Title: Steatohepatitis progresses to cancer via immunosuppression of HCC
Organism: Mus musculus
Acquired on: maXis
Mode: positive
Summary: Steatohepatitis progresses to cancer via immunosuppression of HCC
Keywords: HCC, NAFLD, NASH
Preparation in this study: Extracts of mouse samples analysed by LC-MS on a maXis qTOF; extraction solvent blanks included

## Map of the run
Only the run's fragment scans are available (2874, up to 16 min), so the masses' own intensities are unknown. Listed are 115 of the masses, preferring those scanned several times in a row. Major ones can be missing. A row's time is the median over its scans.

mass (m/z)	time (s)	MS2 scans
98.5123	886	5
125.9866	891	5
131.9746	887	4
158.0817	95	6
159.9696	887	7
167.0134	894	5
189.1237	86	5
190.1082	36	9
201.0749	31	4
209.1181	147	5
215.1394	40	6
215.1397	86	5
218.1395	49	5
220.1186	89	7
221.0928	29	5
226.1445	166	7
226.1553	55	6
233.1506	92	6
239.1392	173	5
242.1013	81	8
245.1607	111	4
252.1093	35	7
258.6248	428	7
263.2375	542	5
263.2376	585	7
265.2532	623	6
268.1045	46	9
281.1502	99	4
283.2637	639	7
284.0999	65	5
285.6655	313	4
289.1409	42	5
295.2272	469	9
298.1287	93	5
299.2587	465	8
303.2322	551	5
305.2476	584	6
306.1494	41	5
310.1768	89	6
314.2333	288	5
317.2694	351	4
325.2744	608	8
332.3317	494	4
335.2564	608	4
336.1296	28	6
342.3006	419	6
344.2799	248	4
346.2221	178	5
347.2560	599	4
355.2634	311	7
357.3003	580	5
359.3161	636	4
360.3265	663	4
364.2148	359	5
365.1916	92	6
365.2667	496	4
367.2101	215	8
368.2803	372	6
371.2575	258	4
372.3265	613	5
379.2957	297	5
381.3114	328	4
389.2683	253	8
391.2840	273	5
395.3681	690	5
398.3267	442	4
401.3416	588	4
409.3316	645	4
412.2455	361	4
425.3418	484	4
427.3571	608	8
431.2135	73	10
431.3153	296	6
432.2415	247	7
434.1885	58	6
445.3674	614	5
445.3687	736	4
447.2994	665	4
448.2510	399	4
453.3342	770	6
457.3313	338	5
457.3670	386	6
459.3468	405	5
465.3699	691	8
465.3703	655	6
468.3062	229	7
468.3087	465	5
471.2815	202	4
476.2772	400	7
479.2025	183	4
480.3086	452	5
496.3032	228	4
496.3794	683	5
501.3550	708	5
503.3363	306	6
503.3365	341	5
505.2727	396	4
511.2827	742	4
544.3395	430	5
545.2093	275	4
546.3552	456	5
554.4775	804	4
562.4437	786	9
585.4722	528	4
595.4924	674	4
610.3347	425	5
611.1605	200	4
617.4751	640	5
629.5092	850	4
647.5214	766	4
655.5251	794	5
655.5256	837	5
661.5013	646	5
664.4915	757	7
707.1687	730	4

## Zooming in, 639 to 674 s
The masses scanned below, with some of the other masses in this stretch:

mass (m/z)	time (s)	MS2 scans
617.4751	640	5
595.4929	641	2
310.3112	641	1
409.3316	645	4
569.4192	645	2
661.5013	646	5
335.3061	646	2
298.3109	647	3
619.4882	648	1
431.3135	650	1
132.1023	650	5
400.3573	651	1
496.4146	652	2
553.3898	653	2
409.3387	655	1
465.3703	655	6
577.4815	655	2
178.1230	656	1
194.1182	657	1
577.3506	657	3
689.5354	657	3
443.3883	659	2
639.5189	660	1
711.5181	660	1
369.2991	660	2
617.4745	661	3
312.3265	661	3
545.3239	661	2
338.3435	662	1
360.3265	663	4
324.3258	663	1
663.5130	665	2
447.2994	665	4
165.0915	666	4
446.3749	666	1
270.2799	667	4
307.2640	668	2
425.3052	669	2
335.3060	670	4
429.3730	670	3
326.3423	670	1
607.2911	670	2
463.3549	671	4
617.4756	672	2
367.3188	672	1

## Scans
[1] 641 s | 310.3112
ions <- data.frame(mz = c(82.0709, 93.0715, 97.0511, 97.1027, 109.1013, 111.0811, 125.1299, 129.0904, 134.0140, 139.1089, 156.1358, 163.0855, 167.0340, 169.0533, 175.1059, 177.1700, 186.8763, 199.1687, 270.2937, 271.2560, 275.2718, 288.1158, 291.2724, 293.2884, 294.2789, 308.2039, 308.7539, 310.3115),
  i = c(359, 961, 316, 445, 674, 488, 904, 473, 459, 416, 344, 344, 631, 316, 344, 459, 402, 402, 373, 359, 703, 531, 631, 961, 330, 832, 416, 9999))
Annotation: Best ion formula, uncertain: C20H40NO+.

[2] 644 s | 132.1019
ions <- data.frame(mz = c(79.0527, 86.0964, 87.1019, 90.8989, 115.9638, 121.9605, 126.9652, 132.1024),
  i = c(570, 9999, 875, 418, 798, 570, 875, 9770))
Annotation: Likely formula C6H13NO2 ([M+H]+, ion C6H14NO2+). Confidence 0.93. Likely class: Carboxylic acids and derivatives. This scan alone may not settle the call.
Peak assignments:
  86.0964: C5H12N+ loss of CH2O2
  132.1024: C6H14NO2+ precursor
Ranked candidates for C6H13NO2 [M+H]+:
  Leucine, CC(C)CC(N)C(=O)O (47%)
  Isoleucine, CCC(C)C(N)C(=O)O (6%)
  not listed (47%)

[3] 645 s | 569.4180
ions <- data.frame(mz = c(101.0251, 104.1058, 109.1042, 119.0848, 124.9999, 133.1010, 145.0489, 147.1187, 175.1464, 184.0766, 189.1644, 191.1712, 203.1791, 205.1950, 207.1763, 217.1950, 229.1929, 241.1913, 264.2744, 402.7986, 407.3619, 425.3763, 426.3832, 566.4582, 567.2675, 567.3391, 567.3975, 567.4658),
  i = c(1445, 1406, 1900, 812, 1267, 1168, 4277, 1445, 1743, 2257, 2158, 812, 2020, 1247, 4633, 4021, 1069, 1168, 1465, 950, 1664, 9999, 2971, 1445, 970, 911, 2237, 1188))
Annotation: Best ion formula, uncertain: C36H57O5+. This scan alone may not settle the call.

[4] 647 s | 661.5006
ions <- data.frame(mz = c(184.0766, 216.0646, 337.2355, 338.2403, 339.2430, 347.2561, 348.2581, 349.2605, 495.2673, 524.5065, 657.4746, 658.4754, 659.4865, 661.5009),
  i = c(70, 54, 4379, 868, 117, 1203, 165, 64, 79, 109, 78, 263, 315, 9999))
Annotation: Formula candidates: C35H69N2O9+, score 0.10.

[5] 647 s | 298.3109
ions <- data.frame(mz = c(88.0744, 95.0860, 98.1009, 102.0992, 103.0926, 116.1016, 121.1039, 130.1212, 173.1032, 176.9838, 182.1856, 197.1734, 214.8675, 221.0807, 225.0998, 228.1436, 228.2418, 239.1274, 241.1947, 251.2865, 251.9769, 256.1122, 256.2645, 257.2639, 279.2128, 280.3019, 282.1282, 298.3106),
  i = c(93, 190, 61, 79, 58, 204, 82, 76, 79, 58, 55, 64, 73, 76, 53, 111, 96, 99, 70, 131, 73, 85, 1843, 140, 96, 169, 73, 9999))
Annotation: Likely formula C19H39NO ([M+H]+, ion C19H40NO+). Confidence 0.92.
Peak assignments:
  95.0860: C7H11+
  256.2645: C16H34NO+ loss of C3H6
  280.3019: C19H38N+ loss of H2O
  298.3106: C19H40NO+ precursor

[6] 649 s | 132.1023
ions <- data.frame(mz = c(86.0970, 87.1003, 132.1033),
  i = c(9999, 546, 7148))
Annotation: Likely formula C6H13NO2 ([M+H]+, ion C6H14NO2+). Confidence 0.99. Likely class: Carboxylic acids and derivatives.
Peak assignments:
  86.0970: C5H12N+ loss of CH2O2
  132.1033: C6H14NO2+ precursor
Ranked candidates for C6H13NO2 [M+H]+:
  Leucine, CC(C)CC(N)C(=O)O (28%)
  Isoleucine, CCC(C)C(N)C(=O)O (8%)
  not listed (64%)

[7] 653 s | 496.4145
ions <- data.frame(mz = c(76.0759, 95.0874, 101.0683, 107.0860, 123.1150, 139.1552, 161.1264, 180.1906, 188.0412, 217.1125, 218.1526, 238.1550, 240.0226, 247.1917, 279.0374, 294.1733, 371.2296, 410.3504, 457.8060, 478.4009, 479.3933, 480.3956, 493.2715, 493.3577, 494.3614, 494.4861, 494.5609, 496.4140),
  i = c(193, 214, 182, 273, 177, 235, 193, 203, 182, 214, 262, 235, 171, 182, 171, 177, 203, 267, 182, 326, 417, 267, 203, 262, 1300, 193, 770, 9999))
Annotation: Best ion formula, uncertain: C31H55NNaO2+. This ion alone may not settle the call.

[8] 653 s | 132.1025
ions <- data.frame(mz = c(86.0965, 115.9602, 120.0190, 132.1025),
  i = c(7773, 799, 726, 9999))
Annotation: Likely formula C6H13NO2 ([M+H]+, ion C6H14NO2+). Confidence 0.96. Likely class: Carboxylic acids and derivatives.
Peak assignments:
  86.0965: C5H12N+ loss of CH2O2
  132.1025: C6H14NO2+ precursor

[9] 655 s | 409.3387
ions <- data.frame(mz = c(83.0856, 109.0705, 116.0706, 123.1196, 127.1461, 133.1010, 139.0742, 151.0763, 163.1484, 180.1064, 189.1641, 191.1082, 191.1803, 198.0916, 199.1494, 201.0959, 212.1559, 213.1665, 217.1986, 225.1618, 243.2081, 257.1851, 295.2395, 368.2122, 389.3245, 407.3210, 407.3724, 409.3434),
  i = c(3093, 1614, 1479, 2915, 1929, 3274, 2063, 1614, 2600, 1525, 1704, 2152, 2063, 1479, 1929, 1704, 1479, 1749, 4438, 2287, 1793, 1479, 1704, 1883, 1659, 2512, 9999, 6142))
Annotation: Fragments with one fitting formula: 163.1484 C12H19+, 133.1010 C10H13+, 116.0706 C5H10NO2+, 83.0856 C6H11+.

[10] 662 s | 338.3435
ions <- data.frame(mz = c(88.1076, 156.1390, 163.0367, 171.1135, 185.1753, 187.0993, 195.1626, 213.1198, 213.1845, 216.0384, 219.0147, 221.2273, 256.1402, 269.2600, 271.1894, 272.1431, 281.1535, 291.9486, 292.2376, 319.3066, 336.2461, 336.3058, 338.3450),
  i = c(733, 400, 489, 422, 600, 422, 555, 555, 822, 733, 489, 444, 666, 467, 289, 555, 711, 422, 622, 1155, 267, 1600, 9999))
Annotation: Best ion formula, uncertain: C22H44NO+. This scan alone may not settle the call.

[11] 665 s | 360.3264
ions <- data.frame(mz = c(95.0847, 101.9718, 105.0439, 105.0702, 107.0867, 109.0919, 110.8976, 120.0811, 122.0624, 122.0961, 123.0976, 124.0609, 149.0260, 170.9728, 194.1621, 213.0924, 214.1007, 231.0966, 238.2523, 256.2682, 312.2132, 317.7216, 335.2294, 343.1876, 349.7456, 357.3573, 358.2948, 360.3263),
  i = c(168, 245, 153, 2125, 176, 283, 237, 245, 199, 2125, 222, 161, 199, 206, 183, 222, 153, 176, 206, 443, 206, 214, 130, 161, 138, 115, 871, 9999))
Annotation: [M+H]+ of C24H41NO; probably C16 0 N-Acyl 2-phenylethylamine, CCCCCCCCCCCCCCCC(=O)NCCc1ccccc1 or a near isomer. Confidence 0.75.
Peak assignments:
  95.0847: C7H11+
  105.0702: C8H9+
  107.0867: C8H11+
  120.0811: C8H10N+
  122.0961: C8H12N+
  238.2523: C16H32N+
  360.3263: C24H42NO+ precursor
Ranked candidates for C24H41NO [M+H]+:
  C16 0 N-Acyl 2-phenylethylamine, CCCCCCCCCCCCCCCC(=O)NCCc1ccccc1 (43%)
  N-[(4-methylphenyl)methyl]hexadecanamide, CCCCCCCCCCCCCCCC(=O)NCc1ccc(C)cc1 (4%)
  not listed (53%)

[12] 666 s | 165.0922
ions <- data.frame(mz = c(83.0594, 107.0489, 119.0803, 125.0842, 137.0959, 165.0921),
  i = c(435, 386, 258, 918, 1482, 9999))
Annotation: Best ion formula, uncertain: C10H13O2+. This scan alone may not settle the call. Confidence 0.77.
Peak assignments:
  107.0489: C7H7O+ loss of C3H6O
  137.0959: C9H13O+ loss of CO
  165.0921: C10H13O2+ precursor
Ranked candidates for C10H12O2 [M+H]+:
  CC1=C2CCC(C)C=C2OC1=O (25%)
  CC1=C(C2CC2C=O)CCC1=O (9%)
  2,3,4,6,7,8-hexahydronaphthalene-1,5-dione, O=C1CCCC2=C1CCCC2=O (7%)
  2,7-dimethylocta-1,4,7-triene-3,6-dione, C=C(C)C(=O)C=CC(=O)C(=C)C (5%)
  not listed (54%)

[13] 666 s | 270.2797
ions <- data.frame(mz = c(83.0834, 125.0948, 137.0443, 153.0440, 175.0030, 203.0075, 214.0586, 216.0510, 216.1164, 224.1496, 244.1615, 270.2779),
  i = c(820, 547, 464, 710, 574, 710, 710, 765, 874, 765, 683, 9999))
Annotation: Best ion formula, uncertain: C17H36NO+. This scan alone may not settle the call.

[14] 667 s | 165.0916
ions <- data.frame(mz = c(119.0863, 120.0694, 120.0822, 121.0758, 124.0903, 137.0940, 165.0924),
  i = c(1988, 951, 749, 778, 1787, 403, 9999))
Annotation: Neutral losses: CH3NO to 120.0694, CH2O2 to 119.0863. Fragments with one fitting formula: 119.0863 C9H11+.

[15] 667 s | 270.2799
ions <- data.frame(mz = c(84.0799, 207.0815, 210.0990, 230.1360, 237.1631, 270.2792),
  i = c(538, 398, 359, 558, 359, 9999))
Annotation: Best ion formula, uncertain: C17H36NO+.

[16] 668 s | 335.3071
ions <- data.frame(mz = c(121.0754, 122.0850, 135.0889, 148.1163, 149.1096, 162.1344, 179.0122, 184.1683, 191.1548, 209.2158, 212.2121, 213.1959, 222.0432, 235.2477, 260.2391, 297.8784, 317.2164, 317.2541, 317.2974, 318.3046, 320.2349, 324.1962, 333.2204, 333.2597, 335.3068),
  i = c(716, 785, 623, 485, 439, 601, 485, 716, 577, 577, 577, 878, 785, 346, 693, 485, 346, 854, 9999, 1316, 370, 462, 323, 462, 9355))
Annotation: Best ion formula, uncertain: C21H39N2O+. Confidence 0.63.
Peak assignments:
  121.0754: C7H9N2+
  191.1548: C12H19N2+
  213.1959: C12H25N2O+
  260.2391: C18H30N+ loss of C3H9NO
  317.2974: C21H37N2+ loss of H2O
  318.3046: C21H38N2+•
  335.3068: C21H39N2O+ precursor

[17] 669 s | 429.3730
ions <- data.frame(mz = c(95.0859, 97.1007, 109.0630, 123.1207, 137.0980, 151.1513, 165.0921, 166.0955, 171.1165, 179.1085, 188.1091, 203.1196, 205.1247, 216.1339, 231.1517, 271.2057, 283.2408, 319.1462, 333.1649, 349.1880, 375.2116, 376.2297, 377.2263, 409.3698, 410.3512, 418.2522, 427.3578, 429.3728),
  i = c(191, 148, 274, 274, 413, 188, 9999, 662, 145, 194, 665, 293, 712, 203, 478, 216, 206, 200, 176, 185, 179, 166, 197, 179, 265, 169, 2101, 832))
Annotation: Composition C29H49O2+; not identified further. Confidence 0.97.
Peak assignments:
  165.0921: C10H13O2+
  429.3728: C29H49O2+ precursor

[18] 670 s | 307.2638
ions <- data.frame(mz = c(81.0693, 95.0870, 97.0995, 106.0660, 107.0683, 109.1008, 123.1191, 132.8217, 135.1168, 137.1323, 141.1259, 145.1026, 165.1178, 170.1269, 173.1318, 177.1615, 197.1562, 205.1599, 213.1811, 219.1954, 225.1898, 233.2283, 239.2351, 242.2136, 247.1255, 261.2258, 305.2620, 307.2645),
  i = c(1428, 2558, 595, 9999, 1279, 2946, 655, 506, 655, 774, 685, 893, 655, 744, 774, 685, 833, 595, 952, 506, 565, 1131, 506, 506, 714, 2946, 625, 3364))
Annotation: Likely formula C20H34O2 ([M+H]+, ion C20H35O2+). Much of the strong signal is not assigned to this ion.

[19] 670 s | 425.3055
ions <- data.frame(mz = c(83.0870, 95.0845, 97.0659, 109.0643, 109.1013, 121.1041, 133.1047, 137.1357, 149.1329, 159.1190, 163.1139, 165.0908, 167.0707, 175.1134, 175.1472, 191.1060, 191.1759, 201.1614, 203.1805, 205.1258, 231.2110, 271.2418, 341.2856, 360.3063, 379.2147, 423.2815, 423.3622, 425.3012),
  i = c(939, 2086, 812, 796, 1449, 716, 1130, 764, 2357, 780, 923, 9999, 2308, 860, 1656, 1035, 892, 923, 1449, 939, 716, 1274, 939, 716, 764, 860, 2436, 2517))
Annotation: Best ion formula, uncertain: C28H41O3+. Confidence 0.61.
Peak assignments:
  97.0659: C6H9O+
  109.0643: C7H9O+
  109.1013: C8H13+
  149.1329: C11H17+
  165.0908: C10H13O2+
  167.0707: C9H11O3+
  191.1060: C12H15O2+
  203.1805: C15H23+
  231.2110: C17H27+
  271.2418: C20H31+
  341.2856: C24H37O+ loss of C4H4O2
  425.3012: C28H41O3+ precursor

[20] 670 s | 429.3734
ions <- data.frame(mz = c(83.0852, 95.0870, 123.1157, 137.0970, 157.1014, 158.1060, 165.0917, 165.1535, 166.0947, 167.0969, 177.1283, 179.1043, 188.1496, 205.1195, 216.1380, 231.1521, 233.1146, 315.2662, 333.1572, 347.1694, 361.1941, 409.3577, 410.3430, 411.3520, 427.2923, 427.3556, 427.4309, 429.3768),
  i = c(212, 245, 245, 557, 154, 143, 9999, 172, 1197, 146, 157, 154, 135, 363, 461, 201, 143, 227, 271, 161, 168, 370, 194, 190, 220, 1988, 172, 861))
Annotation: Composition C29H49O2+; not identified further. This scan alone may not settle the call. Confidence 0.96.
Peak assignments:
  137.0970: C9H13O+
  165.0917: C10H13O2+
  429.3768: C29H49O2+ precursor

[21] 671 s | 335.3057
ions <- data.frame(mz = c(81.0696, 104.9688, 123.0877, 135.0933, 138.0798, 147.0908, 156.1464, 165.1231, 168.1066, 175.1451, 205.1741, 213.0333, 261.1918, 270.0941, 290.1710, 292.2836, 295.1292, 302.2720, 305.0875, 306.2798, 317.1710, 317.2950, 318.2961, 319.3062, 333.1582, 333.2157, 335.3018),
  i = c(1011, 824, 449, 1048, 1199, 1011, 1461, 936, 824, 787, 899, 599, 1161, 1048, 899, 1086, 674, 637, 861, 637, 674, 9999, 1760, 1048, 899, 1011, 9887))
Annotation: Neutral losses: H2O to 317.2950. Formula candidates: C21H39N2O+, score 0.88. If right, neutral C21H38N2O, [M+H]+. If C21H39N2O+: assigned ions: 317.2950 C21H37N2+, 306.2798 C20H36NO+, 81.0696 C6H9+.

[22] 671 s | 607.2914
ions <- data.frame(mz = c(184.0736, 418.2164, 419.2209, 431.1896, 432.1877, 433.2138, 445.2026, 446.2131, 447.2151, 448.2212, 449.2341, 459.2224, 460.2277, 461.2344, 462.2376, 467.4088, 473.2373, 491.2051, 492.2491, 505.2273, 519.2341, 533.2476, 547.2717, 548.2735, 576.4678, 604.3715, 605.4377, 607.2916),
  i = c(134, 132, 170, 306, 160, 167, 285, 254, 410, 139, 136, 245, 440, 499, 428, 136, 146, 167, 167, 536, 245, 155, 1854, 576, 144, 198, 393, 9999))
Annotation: Best ion formula, uncertain: C36H39N4O5+. Confidence 0.59.
Peak assignments:
  418.2164: C30H28NO+
  419.2209: C27H31O4+
  431.1896: C28H23N4O+
  433.2138: C26H29N2O4+
  446.2131: C31H28NO2+
  447.2151: C28H31O5+
  459.2224: C32H29NO2+•
  460.2277: C32H30NO2+
  461.2344: C30H29N4O+
  462.2376: C27H32N3O4+
  473.2373: C31H29N4O+
  492.2491: C28H34N3O5+
  505.2273: C31H29N4O3+
  519.2341: C36H29N3O+•
  533.2476: C34H33N2O4+ loss of C2H6N2O
  547.2717: C34H35N4O3+ loss of C2H4O2
  607.2916: C36H39N4O5+ precursor

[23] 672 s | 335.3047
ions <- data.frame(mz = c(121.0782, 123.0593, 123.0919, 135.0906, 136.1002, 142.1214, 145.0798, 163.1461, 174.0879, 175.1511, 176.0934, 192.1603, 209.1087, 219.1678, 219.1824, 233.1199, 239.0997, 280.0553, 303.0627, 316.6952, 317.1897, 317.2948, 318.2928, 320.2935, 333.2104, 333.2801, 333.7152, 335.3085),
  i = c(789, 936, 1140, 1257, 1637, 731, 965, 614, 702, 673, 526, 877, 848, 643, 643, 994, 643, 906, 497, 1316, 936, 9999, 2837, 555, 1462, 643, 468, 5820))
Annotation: Best ion formula, uncertain: C21H39N2O+. This scan alone may not settle the call. Confidence 0.83.
Peak assignments:
  123.0919: C7H11N2+
  136.1002: C8H12N2+•
  317.2948: C21H37N2+ loss of H2O
  335.3085: C21H39N2O+ precursor

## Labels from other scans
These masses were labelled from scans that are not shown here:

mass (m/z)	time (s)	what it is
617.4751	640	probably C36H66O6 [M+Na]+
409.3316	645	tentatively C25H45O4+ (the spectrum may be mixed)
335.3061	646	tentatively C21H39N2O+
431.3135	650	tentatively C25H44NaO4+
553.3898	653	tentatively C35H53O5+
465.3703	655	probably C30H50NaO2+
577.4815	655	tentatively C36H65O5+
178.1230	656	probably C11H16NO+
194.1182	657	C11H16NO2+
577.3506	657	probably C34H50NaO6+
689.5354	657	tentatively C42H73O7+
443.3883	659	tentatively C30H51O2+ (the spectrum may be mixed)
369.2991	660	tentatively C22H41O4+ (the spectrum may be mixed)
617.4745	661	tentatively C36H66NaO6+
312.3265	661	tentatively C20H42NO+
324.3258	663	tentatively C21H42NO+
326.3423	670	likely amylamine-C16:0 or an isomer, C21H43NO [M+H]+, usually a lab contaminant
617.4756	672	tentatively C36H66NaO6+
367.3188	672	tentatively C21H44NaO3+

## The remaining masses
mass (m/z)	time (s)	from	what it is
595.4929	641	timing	probably [M+H]+ of the molecule that gives 617.4751 (C36H66O6)
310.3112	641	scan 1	tentatively C20H40NO+
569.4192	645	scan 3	tentatively C36H57O5+
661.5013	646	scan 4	unknown
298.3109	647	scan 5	probably C19H39NO [M+H]+
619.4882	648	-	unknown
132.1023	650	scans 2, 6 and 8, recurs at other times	probably C6H13NO2 [M+H]+ (perhaps background, or a peak's tail)
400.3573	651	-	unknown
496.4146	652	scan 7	tentatively C31H55NNaO2+
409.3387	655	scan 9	unknown
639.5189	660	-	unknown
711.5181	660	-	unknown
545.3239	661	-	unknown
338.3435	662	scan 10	tentatively C22H44NO+
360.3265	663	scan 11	likely C16 0 N-Acyl 2-phenylethylamine or an isomer, C24H41NO [M+H]+
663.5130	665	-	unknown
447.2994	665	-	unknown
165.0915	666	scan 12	tentatively C10H13O2+
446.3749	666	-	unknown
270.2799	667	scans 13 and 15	tentatively C17H36NO+
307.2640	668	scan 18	probably C20H34O2 [M+H]+ (the spectrum may be mixed)
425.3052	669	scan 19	tentatively C28H41O3+
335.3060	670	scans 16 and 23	tentatively C21H39N2O+
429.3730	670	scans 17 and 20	C29H49O2+
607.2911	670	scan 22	tentatively C36H39N4O5+
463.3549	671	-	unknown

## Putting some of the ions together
- At 640 s, 2 masses probably come from one molecule, C36H66O6: 617.4751 [M+Na]+ and 595.4929 [M+H]+.